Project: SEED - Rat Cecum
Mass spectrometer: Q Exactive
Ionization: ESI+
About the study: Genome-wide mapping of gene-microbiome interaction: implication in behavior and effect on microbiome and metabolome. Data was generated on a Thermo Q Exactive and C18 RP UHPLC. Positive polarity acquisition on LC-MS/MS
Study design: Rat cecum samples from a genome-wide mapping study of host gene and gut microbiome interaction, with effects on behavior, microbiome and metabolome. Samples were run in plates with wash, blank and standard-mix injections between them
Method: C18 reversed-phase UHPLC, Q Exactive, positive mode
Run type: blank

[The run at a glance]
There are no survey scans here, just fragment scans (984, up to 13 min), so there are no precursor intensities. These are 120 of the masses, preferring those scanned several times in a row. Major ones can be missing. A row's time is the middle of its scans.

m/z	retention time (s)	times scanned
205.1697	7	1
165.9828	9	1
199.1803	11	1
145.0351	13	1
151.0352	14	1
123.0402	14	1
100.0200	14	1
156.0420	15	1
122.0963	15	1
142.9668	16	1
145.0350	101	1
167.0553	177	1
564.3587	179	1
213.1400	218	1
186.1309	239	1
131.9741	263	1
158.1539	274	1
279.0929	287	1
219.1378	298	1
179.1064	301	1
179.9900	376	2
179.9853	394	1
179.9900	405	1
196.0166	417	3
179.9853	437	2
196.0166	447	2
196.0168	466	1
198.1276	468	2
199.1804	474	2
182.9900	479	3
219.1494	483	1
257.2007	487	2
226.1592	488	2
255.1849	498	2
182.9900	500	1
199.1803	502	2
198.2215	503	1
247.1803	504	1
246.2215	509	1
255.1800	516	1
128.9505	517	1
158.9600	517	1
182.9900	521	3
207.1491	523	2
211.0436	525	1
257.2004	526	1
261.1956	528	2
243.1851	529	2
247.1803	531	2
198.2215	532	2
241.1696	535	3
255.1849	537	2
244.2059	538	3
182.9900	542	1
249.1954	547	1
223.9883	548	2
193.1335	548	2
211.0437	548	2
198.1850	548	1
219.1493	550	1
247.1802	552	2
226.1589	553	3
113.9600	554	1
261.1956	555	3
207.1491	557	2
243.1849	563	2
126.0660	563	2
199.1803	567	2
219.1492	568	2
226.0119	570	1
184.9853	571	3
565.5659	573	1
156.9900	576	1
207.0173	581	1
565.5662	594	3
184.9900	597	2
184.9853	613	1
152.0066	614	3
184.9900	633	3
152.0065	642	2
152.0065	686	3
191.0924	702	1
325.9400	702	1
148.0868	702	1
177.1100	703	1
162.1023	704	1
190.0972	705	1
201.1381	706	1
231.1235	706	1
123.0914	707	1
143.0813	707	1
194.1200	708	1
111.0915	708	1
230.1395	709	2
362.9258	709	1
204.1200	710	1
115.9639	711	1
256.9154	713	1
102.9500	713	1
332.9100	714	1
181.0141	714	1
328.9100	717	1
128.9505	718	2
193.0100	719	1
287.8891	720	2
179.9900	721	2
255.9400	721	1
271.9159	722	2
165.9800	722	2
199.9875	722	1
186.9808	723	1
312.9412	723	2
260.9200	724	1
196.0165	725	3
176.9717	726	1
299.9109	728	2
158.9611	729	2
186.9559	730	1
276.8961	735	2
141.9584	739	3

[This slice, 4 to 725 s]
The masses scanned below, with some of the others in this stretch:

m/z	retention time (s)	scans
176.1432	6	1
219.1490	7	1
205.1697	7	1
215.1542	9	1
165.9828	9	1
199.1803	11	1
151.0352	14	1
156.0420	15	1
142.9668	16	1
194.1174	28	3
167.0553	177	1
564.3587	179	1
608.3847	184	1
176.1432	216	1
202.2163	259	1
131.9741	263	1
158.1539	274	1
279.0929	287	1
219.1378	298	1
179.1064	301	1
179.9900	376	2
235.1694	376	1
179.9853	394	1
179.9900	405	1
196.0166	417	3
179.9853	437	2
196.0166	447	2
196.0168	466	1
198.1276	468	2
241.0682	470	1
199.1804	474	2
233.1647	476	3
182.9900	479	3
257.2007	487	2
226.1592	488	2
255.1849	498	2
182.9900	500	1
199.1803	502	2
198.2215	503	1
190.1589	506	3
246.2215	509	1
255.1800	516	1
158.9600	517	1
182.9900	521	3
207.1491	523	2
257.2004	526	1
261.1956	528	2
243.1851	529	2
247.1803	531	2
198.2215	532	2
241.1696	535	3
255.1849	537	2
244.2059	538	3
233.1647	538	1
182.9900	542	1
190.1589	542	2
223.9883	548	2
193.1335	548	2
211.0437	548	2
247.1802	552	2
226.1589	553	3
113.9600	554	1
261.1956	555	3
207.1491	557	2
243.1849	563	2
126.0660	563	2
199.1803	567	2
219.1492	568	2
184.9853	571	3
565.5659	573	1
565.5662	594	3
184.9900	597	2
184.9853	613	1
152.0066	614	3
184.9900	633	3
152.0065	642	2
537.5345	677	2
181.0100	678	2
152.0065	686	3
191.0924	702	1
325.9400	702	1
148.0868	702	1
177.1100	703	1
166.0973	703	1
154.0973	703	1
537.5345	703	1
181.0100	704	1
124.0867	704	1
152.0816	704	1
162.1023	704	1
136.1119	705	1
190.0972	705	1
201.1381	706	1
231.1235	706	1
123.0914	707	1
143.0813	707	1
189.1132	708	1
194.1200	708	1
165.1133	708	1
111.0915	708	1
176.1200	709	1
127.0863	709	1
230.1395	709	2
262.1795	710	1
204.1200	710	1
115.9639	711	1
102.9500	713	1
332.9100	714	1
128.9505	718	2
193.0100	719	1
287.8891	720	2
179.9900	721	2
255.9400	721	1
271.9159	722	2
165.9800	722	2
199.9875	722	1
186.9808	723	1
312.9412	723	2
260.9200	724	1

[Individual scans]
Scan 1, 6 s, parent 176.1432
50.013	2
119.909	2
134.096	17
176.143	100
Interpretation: Ion formula C12H18N+; adduct and structure open.
Fragment ions:
  176.143: precursor
  134.096: C9H12N+ loss of C3H6

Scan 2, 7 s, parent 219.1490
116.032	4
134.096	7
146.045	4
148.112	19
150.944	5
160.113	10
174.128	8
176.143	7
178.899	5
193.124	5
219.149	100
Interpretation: Ion formula C13H19N2O+; adduct and structure open.
Fragment ions:
  219.149: precursor
  176.143: C12H18N+ loss of HNCO
  174.128: C12H16N+ loss of CH3NO
  160.113: C11H14N+ loss of C2H5NO
  148.112: C10H14N+ loss of C3H5NO
  134.096: C9H12N+ loss of C4H7NO

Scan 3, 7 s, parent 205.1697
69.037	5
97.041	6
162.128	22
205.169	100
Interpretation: Ion C13H21N2+, likely [M+H]+ of C13H20N2; structure open.
Fragment ions:
  205.169: precursor
  162.128: C11H16N+ loss of C2H5N

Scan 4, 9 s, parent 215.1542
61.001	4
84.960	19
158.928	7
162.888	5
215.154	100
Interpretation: Best ion formula, uncertain: C14H19N2+. This ion alone may not settle the call.

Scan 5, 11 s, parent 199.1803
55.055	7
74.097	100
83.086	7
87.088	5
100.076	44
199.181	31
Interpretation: Ion C11H23N2O+, likely [M+H]+ of C11H22N2O; structure open.
Fragment ions:
  199.181: precursor
  100.076: C5H10NO+ loss of C6H13N
  83.086: C6H11+
  74.097: C4H12N+
  55.055: C4H7+
Chance of each structure for C11H22N2O [M+H]+:
  3-cyclohexyl-1,1-diethylurea, CCN(CC)C(=O)NC1CCCCC1 0.20
  not listed 0.80

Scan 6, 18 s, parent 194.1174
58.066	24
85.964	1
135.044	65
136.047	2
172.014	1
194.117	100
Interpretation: Ion C11H16NO2+, likely [M+H]+ of C11H15NO2; structure open.
Fragment ions:
  194.117: precursor
  135.044: C8H7O2+ loss of C3H9N
  58.066: C3H8N+
Chance of each structure for C11H15NO2 [M+H]+:
  1,3-Benzodioxolylbutanamine, CCC(N)Cc1ccc2c(c1)OCO2 0.15
  3-[[ethyl(methyl)amino]methyl]benzoic acid, CCN(C)Cc1cccc(C(=O)O)c1 0.06
  not listed 0.79

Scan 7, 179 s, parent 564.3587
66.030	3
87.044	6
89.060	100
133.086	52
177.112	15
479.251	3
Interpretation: [M+NH4]+ of C24H50O13: dodecaethylene glycol, OCCOCCOCCOCCOCCOCCOCCOCCOCCOCCOCCOCCO.
Fragment ions:
  177.112: C8H17O4+
  133.086: C6H13O3+
  89.060: C4H9O2+
  87.044: C4H7O2+
Chance of each structure for C24H50O13 [M+NH4]+:
  dodecaethylene glycol, OCCOCCOCCOCCOCCOCCOCCOCCOCCOCCOCCOCCO 0.97
  not listed 0.03

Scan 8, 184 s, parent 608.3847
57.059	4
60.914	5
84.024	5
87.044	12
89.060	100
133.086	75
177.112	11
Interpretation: [M+NH4]+ of C26H54O14: HO-PEG13-OH, OCCOCCOCCOCCOCCOCCOCCOCCOCCOCCOCCOCCOCCO. Likely class: Organooxygen compounds.
Fragment ions:
  177.112: C8H17O4+
  133.086: C6H13O3+
  89.060: C4H9O2+
  87.044: C4H7O2+
Chance of each structure for C26H54O14 [M+NH4]+:
  HO-PEG13-OH, OCCOCCOCCOCCOCCOCCOCCOCCOCCOCCOCCOCCOCCO 0.97
  not listed 0.03

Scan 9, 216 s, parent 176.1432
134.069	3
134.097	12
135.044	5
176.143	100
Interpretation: Ion formula C12H18N+; adduct and structure open.
Fragment ions:
  176.143: precursor
  134.097: C9H12N+ loss of C3H6

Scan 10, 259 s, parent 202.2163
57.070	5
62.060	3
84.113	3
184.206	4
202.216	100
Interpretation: Ion formula C12H28NO+; adduct and structure open.
Fragment ions:
  202.216: precursor
  184.206: C12H26N+ loss of H2O
  62.060: C2H8NO+
  57.070: C4H9+
Chance of each structure for C12H27NO [M+H]+:
  2-(8-methylnonylamino)ethanol, CC(C)CCCCCCCNCCO 0.20
  not listed 0.80

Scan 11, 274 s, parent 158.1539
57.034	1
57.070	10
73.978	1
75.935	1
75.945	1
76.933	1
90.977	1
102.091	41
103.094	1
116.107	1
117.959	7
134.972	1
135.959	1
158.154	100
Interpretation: Ion C9H20NO+, likely [M+H]+ of C9H19NO; structure open.
Fragment ions:
  158.154: precursor
  102.091: C5H12NO+ loss of C4H8
  57.070: C4H9+

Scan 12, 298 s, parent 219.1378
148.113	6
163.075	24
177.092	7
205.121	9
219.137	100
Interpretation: Ion formula C14H19O2+; adduct and structure open.
Fragment ions:
  219.137: precursor
  205.121: C13H17O2+ loss of CH2
  177.092: C11H13O2+ loss of C3H6
  163.075: C10H11O2+ loss of C4H8

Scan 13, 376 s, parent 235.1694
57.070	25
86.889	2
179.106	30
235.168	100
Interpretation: Ion C15H23O2+, likely [M+H]+ of C15H22O2; structure open.
Fragment ions:
  235.168: precursor
  179.106: C11H15O2+ loss of C4H8
  57.070: C4H9+
Chance of each structure for C15H22O2 [M+H]+:
  3,5-Ditert-butyl-4-hydroxybenzaldehyde, CC(C)(C)c1cc(C=O)cc(C(C)(C)C)c1O 0.32
  3,5-Di-tert-butylsalicylaldehyde, CC(C)(C)c1cc(C=O)c(O)c(C(C)(C)C)c1 0.09
  not listed 0.59

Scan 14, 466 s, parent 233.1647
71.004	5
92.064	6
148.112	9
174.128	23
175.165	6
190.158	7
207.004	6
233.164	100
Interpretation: Ion formula C14H21N2O+; adduct and structure open.
Fragment ions:
  233.164: precursor
  190.158: C13H20N+ loss of HNCO
  174.128: C12H16N+ loss of C2H5NO
  148.112: C10H14N+ loss of C4H7NO
Chance of each structure for C14H20N2O [M+H]+:
  N-(1-benzylpiperidin-4-yl)acetamide, CC(=O)NC1CCN(Cc2ccccc2)CC1 0.06
  N-[(4-phenylpiperidin-4-yl)methyl]acetamide, CC(=O)NCC1(c2ccccc2)CCNCC1 0.04
  not listed 0.90

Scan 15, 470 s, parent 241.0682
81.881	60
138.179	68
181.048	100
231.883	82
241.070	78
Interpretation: Best ion formula, uncertain: C9H14NaO6+.

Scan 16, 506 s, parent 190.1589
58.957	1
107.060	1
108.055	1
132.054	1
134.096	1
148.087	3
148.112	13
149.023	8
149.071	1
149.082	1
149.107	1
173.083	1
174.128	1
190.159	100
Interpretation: Ion formula C13H20N+; adduct and structure open.
Fragment ions:
  190.159: precursor
  174.128: C12H16N+ loss of CH4
  148.112: C10H14N+ loss of C3H6
  134.096: C9H12N+ loss of C4H8

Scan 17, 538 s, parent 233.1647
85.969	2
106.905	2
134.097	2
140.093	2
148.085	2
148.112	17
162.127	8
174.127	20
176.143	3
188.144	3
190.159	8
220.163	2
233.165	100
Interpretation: Ion C14H21N2O+, likely [M+H]+ of C14H20N2O; structure open.
Fragment ions:
  233.165: precursor
  190.159: C13H20N+ loss of HNCO
  188.144: C13H18N+ loss of CH3NO
  176.143: C12H18N+ loss of C2H3NO
  174.127: C12H16N+ loss of C2H5NO
  162.127: C11H16N+ loss of C3H5NO
  148.112: C10H14N+ loss of C4H7NO
  134.097: C9H12N+ loss of C5H9NO

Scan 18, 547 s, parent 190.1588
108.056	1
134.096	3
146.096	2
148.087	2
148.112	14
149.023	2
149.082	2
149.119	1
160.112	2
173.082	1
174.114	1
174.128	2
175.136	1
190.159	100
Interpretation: Ion formula C13H20N+; adduct and structure open.
Fragment ions:
  190.159: precursor
  174.128: C12H16N+ loss of CH4
  160.112: C11H14N+ loss of C2H6
  148.112: C10H14N+ loss of C3H6
  146.096: C10H12N+ loss of C3H8
  134.096: C9H12N+ loss of C4H8

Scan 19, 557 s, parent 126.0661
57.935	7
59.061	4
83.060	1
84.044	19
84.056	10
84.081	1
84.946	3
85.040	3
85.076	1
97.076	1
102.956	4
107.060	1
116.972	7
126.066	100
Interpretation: Ion C5H8N3O+, likely [M+H]+ of C5H7N3O; structure open.
Fragment ions:
  126.066: precursor
  85.040: C3H5N2O+ loss of C2H3N
  84.056: C3H6N3+ loss of C2H2O
  84.044: C4H6NO+ loss of CH2N2
  83.060: C4H7N2+ loss of HNCO
  59.061: C2H7N2+ loss of C3HNO
Chance of each structure for C5H7N3O [M+H]+:
  2-amino-4-hydroxy-6-methylpyrimidine, Cc1cc(O)nc(N)n1 0.48
  not listed 0.52

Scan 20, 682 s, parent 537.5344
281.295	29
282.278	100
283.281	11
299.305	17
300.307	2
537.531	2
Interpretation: Tentatively N-[2-(hexadecanoylamino)ethyl]hexadecanamide, CCCCCCCCCCCCCCCC(=O)NCCNC(=O)CCCCCCCCCCCCCCC or a related isomer (C34H68N2O2, [M+H]+).
Fragment ions:
  537.531: precursor
  299.305: C18H39N2O+
  282.278: C18H36NO+
  281.295: C18H37N2+

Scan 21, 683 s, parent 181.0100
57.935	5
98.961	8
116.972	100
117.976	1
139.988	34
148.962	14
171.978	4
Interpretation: Reads as inorganic or metal-containing ion.

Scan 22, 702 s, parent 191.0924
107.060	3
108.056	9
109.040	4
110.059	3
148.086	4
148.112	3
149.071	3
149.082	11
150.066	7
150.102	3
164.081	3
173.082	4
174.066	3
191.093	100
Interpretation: Ion formula C9H11N4O+; adduct and structure open.
Fragment ions:
  191.093: precursor
  174.066: C9H8N3O+ loss of NH3
  173.082: C9H9N4+ loss of H2O
  164.081: C8H10N3O+ loss of HCN
  150.066: C7H8N3O+ loss of C2H3N
  149.082: C7H9N4+ loss of C2H2O
  149.071: C8H9N2O+ loss of CH2N2
  148.086: C8H10N3+ loss of HNCO
  109.040: C5H5N2O+ loss of C4H6N2
  108.056: C5H6N3+ loss of C4H5NO
  107.060: C6H7N2+ loss of C3H4N2O

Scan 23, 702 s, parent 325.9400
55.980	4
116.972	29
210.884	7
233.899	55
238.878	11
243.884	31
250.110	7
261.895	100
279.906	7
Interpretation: Reads as inorganic or metal-containing ion.

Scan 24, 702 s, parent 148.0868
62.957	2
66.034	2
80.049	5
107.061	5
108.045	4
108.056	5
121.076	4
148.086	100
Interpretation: Ion formula C8H10N3+; adduct and structure open. May be an in-source fragment.
Fragment ions:
  148.086: precursor
  121.076: C7H9N2+ loss of HCN
  108.056: C5H6N3+ loss of C3H4
  107.061: C6H7N2+ loss of C2H3N
  80.049: C5H6N+ loss of C3H4N2
  66.034: C4H4N+ loss of C4H6N2

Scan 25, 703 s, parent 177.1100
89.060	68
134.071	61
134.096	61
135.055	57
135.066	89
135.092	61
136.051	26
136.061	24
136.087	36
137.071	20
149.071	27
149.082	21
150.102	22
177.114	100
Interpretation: The ion at 89.060 would be the monomer if this is a proton-bound dimer.

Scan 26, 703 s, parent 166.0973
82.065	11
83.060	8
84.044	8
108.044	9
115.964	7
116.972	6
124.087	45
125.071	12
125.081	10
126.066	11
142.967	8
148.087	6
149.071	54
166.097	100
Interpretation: Ion formula C8H12N3O+; adduct and structure open.
Fragment ions:
  166.097: precursor
  149.071: C8H9N2O+ loss of NH3
  148.087: C8H10N3+ loss of H2O
  126.066: C5H8N3O+ loss of C3H4
  125.071: C6H9N2O+ loss of C2H3N
  124.087: C6H10N3+ loss of C2H2O
  108.044: C6H6NO+ loss of C2H6N2
  84.044: C4H6NO+ loss of C4H6N2
  83.060: C4H7N2+ loss of C4H5NO
  82.065: C5H8N+ loss of C3H4N2O

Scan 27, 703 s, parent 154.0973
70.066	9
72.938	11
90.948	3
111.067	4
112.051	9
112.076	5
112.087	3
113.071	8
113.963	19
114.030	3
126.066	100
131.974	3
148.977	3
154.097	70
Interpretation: Ion C7H12N3O+, likely [M+H]+ of C7H11N3O; structure open.
Fragment ions:
  154.097: precursor
  126.066: C5H8N3O+ loss of C2H4
  113.071: C5H9N2O+ loss of C2H3N
  112.076: C6H10NO+ loss of CH2N2
  112.051: C4H6N3O+ loss of C3H6
  70.066: C4H8N+ loss of C3H4N2O
Chance of each structure for C7H11N3O [M+H]+:
  N-Acetylhistamine, CC(=O)NCCc1c[nH]cn1 0.22
  not listed 0.78

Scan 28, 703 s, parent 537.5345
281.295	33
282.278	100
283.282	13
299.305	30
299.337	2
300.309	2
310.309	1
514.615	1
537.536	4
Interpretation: Tentatively N-[2-(hexadecanoylamino)ethyl]hexadecanamide, CCCCCCCCCCCCCCCC(=O)NCCNC(=O)CCCCCCCCCCCCCCC or a related isomer (C34H68N2O2, [M+H]+).
Fragment ions:
  537.536: precursor
  299.305: C18H39N2O+
  282.278: C18H36NO+
  281.295: C18H37N2+

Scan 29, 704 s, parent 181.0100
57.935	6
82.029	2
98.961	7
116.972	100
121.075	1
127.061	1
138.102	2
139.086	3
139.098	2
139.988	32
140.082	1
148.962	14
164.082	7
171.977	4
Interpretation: Reads as inorganic or metal-containing ion.

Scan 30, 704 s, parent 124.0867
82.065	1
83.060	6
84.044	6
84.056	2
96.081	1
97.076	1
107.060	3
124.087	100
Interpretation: Ion formula C6H10N3+; adduct and structure open. Likely class: Diazines.
Fragment ions:
  124.087: precursor
  107.060: C6H7N2+ loss of NH3
  97.076: C5H9N2+ loss of HCN
  84.056: C3H6N3+ loss of C3H4
  83.060: C4H7N2+ loss of C2H3N
  82.065: C5H8N+ loss of CH2N2

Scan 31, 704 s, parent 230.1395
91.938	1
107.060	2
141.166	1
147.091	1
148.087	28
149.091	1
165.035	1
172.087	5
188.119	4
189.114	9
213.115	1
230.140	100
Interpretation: Ion formula C12H16N5+; adduct and structure open.
Fragment ions:
  230.140: precursor
  189.114: C10H13N4+ loss of C2H3N
  188.119: C11H14N3+ loss of CH2N2
  172.087: C10H10N3+ loss of C2H6N2
  148.087: C8H10N3+ loss of C4H6N2
  147.091: C9H11N2+ loss of C3H5N3
  107.060: C6H7N2+

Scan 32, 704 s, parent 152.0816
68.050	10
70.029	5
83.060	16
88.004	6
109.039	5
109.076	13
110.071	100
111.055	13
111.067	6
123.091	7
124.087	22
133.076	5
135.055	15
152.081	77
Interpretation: Ion formula C7H10N3O+; adduct and structure open.
Fragment ions:
  152.081: precursor
  135.055: C7H7N2O+ loss of NH3
  124.087: C6H10N3+ loss of CO
  111.055: C5H7N2O+ loss of C2H3N
  110.071: C5H8N3+ loss of C2H2O
  109.076: C6H9N2+ loss of HNCO
  109.039: C5H5N2O+ loss of C2H5N
  83.060: C4H7N2+ loss of C3H3NO
  70.029: C3H4NO+ loss of C4H6N2
  68.050: C4H6N+ loss of C3H4N2O

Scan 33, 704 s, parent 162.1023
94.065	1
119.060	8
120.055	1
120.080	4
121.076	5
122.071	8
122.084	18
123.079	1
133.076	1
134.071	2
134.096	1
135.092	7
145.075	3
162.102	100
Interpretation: Ion formula C9H12N3+; adduct and structure open.
Fragment ions:
  162.102: precursor
  145.075: C9H9N2+ loss of NH3
  135.092: C8H11N2+ loss of HCN
  134.071: C7H8N3+ loss of C2H4
  133.076: C8H9N2+ loss of CH3N
  122.084: C7H10N2+•
  122.071: C6H8N3+ loss of C3H4
  121.076: C7H9N2+ loss of C2H3N
  120.080: C8H10N+ loss of CH2N2
  120.055: C6H6N3+ loss of C3H6
  119.060: C7H7N2+ loss of C2H5N
  94.065: C6H8N+ loss of C3H4N2

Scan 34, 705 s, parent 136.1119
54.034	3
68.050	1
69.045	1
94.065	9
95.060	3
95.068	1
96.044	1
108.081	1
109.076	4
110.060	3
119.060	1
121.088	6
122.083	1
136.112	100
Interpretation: Ion formula C9H14N+; adduct and structure open.
Fragment ions:
  136.112: precursor
  121.088: C8H11N+•
  108.081: C7H10N+ loss of C2H4
  94.065: C6H8N+ loss of C3H6
  68.050: C4H6N+ loss of C5H8
  54.034: C3H4N+ loss of C6H10

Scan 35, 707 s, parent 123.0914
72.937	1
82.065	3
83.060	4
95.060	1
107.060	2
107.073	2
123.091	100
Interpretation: Ion formula C7H11N2+; adduct and structure open.
Fragment ions:
  123.091: precursor
  107.073: C7H9N+•
  107.060: C6H7N2+ loss of CH4
  95.060: C5H7N2+ loss of C2H4
  83.060: C4H7N2+ loss of C3H4
  82.065: C5H8N+ loss of C2H3N

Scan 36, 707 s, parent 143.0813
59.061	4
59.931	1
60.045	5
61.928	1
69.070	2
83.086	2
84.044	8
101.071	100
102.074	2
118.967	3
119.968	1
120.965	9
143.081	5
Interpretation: Ion C6H11N2O2+, likely [M+H]+ of C6H10N2O2; structure open.
Fragment ions:
  143.081: precursor
  101.071: C4H9N2O+ loss of C2H2O
  84.044: C4H6NO+ loss of C2H5NO
  60.045: C2H6NO+ loss of C4H5NO
Chance of each structure for C6H10N2O2 [M+H]+:
  N-[(Z)-2-acetamidoethenyl]acetamide, CC(=O)NC=CNC(C)=O 0.22
  CC(=O)N=C(C)NC(C)=O (in silico) 0.09
  not listed 0.69

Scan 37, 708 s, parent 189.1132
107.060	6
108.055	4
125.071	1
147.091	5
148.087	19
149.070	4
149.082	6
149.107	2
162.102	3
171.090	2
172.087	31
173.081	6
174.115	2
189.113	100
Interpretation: Ion formula C10H13N4+; adduct and structure open.
Fragment ions:
  189.113: precursor
  173.081: C9H9N4+ loss of CH4
  172.087: C10H10N3+ loss of NH3
  162.102: C9H12N3+ loss of HCN
  149.107: C9H13N2+ loss of CN2
  149.082: C7H9N4+ loss of C3H4
  148.087: C8H10N3+ loss of C2H3N
  147.091: C9H11N2+ loss of CH2N2
  108.055: C5H6N3+ loss of C5H7N
  107.060: C6H7N2+ loss of C4H6N2

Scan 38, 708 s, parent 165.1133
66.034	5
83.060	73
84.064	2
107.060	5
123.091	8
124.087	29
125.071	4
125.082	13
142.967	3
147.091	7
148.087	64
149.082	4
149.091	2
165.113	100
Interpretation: Ion formula C8H13N4+; adduct and structure open.
Fragment ions:
  165.113: precursor
  149.082: C7H9N4+ loss of CH4
  148.087: C8H10N3+ loss of NH3
  125.082: C5H9N4+ loss of C3H4
  124.087: C6H10N3+ loss of C2H3N
  123.091: C7H11N2+ loss of CH2N2
  107.060: C6H7N2+ loss of C2H6N2
  83.060: C4H7N2+ loss of C4H6N2
  66.034: C4H4N+ loss of C4H9N3

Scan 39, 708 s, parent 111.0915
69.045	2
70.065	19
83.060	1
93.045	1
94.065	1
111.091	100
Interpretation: Ion formula C6H11N2+; adduct and structure open.
Fragment ions:
  111.091: precursor
  94.065: C6H8N+ loss of NH3
  83.060: C4H7N2+ loss of C2H4
  70.065: C4H8N+ loss of C2H3N
  69.045: C3H5N2+ loss of C3H6

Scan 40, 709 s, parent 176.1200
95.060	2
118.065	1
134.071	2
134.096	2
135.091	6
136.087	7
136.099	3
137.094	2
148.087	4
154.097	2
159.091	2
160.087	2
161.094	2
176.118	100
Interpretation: Ion formula C10H14N3+; adduct and structure open.
Fragment ions:
  176.118: precursor
  161.094: C9H11N3+•
  160.087: C9H10N3+ loss of CH4
  159.091: C10H11N2+ loss of NH3
  148.087: C8H10N3+ loss of C2H4
  137.094: C7H11N3+•
  136.099: C8H12N2+•
  136.087: C7H10N3+ loss of C3H4
  135.091: C8H11N2+ loss of C2H3N
  134.096: C9H12N+ loss of CH2N2
  134.071: C7H8N3+ loss of C3H6
  118.065: C8H8N+ loss of C2H6N2
  95.060: C5H7N2+ loss of C5H7N

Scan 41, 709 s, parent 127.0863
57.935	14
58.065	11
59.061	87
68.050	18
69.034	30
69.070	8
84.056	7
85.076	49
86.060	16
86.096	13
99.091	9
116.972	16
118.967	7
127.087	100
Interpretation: Ion C6H11N2O+, likely [M+H]+ of C6H10N2O; structure open.
Fragment ions:
  127.087: precursor
  99.091: C5H11N2+ loss of CO
  86.060: C4H8NO+ loss of C2H3N
  85.076: C4H9N2+ loss of C2H2O
  69.070: C5H9+ loss of CH2N2O
  69.034: C4H5O+ loss of C2H6N2
  68.050: C4H6N+ loss of C2H5NO
  59.061: C2H7N2+ loss of C4H4O
  58.065: C3H8N+ loss of C3H3NO
Chance of each structure for C6H10N2O [M+H]+:
  2,4-dimethyl-4,5-dihydro-1H-pyrimidin-6-one, CC1=NC(C)CC(=O)N1 0.45
  2-methyl-1,4,5,6-tetrahydro-1,3-diazepin-7-one, CC1=NCCCC(=O)N1 0.06
  not listed 0.49

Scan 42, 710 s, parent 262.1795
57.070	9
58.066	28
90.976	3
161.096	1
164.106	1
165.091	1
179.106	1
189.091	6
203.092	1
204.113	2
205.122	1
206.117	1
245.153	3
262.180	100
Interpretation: Ion formula C16H24NO2+; adduct and structure open.
Fragment ions:
  262.180: precursor
  245.153: C16H21O2+ loss of NH3
  206.117: C12H16NO2+ loss of C4H8
  189.091: C12H13O2+ loss of C4H11N
  179.106: C11H15O2+ loss of C5H9N
  164.106: C10H14NO+ loss of C6H10O
  161.096: C11H13O+
  58.066: C3H8N+
  57.070: C4H9+

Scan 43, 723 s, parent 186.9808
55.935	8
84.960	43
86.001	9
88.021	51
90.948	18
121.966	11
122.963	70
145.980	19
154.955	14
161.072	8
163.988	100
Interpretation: Reads as inorganic or metal-containing ion.

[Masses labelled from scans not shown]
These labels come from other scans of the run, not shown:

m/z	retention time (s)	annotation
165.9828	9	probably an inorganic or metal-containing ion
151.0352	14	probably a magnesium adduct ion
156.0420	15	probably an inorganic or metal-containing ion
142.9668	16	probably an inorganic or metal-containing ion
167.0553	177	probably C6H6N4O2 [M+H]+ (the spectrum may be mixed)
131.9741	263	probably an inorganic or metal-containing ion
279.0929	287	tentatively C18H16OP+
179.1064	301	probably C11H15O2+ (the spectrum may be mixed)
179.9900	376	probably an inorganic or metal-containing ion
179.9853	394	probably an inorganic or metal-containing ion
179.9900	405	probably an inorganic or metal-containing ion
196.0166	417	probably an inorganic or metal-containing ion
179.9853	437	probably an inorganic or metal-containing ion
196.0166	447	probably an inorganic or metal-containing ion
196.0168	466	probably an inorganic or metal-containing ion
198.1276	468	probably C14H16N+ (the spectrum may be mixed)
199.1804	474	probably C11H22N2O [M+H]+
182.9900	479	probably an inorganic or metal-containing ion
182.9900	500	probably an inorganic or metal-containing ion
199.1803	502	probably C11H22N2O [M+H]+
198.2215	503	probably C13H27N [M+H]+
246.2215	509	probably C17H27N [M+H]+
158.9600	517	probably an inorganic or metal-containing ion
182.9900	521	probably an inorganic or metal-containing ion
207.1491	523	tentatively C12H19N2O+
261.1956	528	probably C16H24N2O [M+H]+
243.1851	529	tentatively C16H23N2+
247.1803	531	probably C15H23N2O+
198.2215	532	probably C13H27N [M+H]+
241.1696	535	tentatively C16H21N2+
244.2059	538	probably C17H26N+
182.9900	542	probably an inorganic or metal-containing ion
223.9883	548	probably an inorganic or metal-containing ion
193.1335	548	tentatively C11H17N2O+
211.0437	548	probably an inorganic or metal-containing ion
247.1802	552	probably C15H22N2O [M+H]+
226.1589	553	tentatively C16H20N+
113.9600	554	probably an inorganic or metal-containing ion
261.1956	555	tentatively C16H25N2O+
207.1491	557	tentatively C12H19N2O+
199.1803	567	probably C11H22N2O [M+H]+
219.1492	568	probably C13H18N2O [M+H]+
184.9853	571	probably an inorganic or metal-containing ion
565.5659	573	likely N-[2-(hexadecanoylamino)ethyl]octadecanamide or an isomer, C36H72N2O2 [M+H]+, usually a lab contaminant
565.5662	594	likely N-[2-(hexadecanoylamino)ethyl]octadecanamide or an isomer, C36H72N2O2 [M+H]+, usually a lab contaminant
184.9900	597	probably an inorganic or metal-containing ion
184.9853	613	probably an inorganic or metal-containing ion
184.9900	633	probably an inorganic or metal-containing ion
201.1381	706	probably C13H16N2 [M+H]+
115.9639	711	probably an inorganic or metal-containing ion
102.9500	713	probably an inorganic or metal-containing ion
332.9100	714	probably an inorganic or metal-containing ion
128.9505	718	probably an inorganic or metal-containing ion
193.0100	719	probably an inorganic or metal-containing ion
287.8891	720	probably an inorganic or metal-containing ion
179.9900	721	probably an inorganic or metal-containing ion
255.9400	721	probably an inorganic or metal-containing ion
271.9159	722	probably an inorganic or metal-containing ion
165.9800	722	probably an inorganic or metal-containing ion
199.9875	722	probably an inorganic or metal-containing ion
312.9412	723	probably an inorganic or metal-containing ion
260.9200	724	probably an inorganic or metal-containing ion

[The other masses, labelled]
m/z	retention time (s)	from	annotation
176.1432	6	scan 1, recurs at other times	C12H18N+ (perhaps background, or a peak's tail)
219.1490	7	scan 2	C13H19N2O+
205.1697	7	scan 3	probably C13H20N2 [M+H]+
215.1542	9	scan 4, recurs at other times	tentatively C14H19N2+ (perhaps background, or a peak's tail)
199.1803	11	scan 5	probably C11H22N2O [M+H]+
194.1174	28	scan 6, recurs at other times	probably C11H15NO2 [M+H]+ (perhaps background, or a peak's tail)
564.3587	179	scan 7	dodecaethylene glycol, C24H50O13 [M+NH4]+, usually a lab contaminant
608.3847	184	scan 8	HO-PEG13-OH, C26H54O14 [M+NH4]+, usually a lab contaminant
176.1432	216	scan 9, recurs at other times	C12H18N+ (perhaps background, or a peak's tail)
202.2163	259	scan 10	C12H28NO+
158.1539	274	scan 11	probably C9H19NO [M+H]+
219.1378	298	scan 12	C14H19O2+
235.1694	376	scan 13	probably C15H22O2 [M+H]+
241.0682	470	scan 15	tentatively C9H14NaO6+
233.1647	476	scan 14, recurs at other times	C14H21N2O+ (perhaps background, or a peak's tail)
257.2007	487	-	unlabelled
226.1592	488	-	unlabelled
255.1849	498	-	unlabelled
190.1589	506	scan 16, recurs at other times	C13H20N+ (perhaps background, or a peak's tail)
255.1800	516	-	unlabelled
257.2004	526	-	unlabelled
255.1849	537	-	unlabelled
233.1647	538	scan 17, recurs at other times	probably C14H20N2O [M+H]+ (perhaps background, or a peak's tail)
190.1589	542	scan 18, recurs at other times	C13H20N+ (perhaps background, or a peak's tail)
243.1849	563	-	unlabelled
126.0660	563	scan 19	probably C5H7N3O [M+H]+
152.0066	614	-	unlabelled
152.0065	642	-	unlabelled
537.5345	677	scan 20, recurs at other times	tentatively N-[2-(hexadecanoylamino)ethyl]hexadecanamide or an isomer, C34H68N2O2 [M+H]+, usually a lab contaminant (perhaps background, or a peak's tail)
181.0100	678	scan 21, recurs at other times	probably an inorganic or metal-containing ion (perhaps background, or a peak's tail)
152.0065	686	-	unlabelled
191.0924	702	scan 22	C9H11N4O+
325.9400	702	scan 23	probably an inorganic or metal-containing ion
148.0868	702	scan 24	C8H10N3+
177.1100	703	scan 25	unlabelled
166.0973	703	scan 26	C8H12N3O+
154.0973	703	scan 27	probably C7H11N3O [M+H]+
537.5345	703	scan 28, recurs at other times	tentatively N-[2-(hexadecanoylamino)ethyl]hexadecanamide or an isomer, C34H68N2O2 [M+H]+, usually a lab contaminant (perhaps background, or a peak's tail)
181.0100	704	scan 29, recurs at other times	probably an inorganic or metal-containing ion (perhaps background, or a peak's tail)
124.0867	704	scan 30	C6H10N3+
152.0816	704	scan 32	C7H10N3O+
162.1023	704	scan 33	C9H12N3+
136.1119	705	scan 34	C9H14N+
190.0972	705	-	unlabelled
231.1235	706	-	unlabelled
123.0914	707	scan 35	C7H11N2+
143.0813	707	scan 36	probably C6H10N2O2 [M+H]+
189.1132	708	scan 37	C10H13N4+
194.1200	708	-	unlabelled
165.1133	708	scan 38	C8H13N4+
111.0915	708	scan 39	C6H11N2+
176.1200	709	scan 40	C10H14N3+
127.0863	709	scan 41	probably C6H10N2O [M+H]+
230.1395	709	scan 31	C12H16N5+
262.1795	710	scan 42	C16H24NO2+
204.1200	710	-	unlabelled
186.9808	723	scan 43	probably an inorganic or metal-containing ion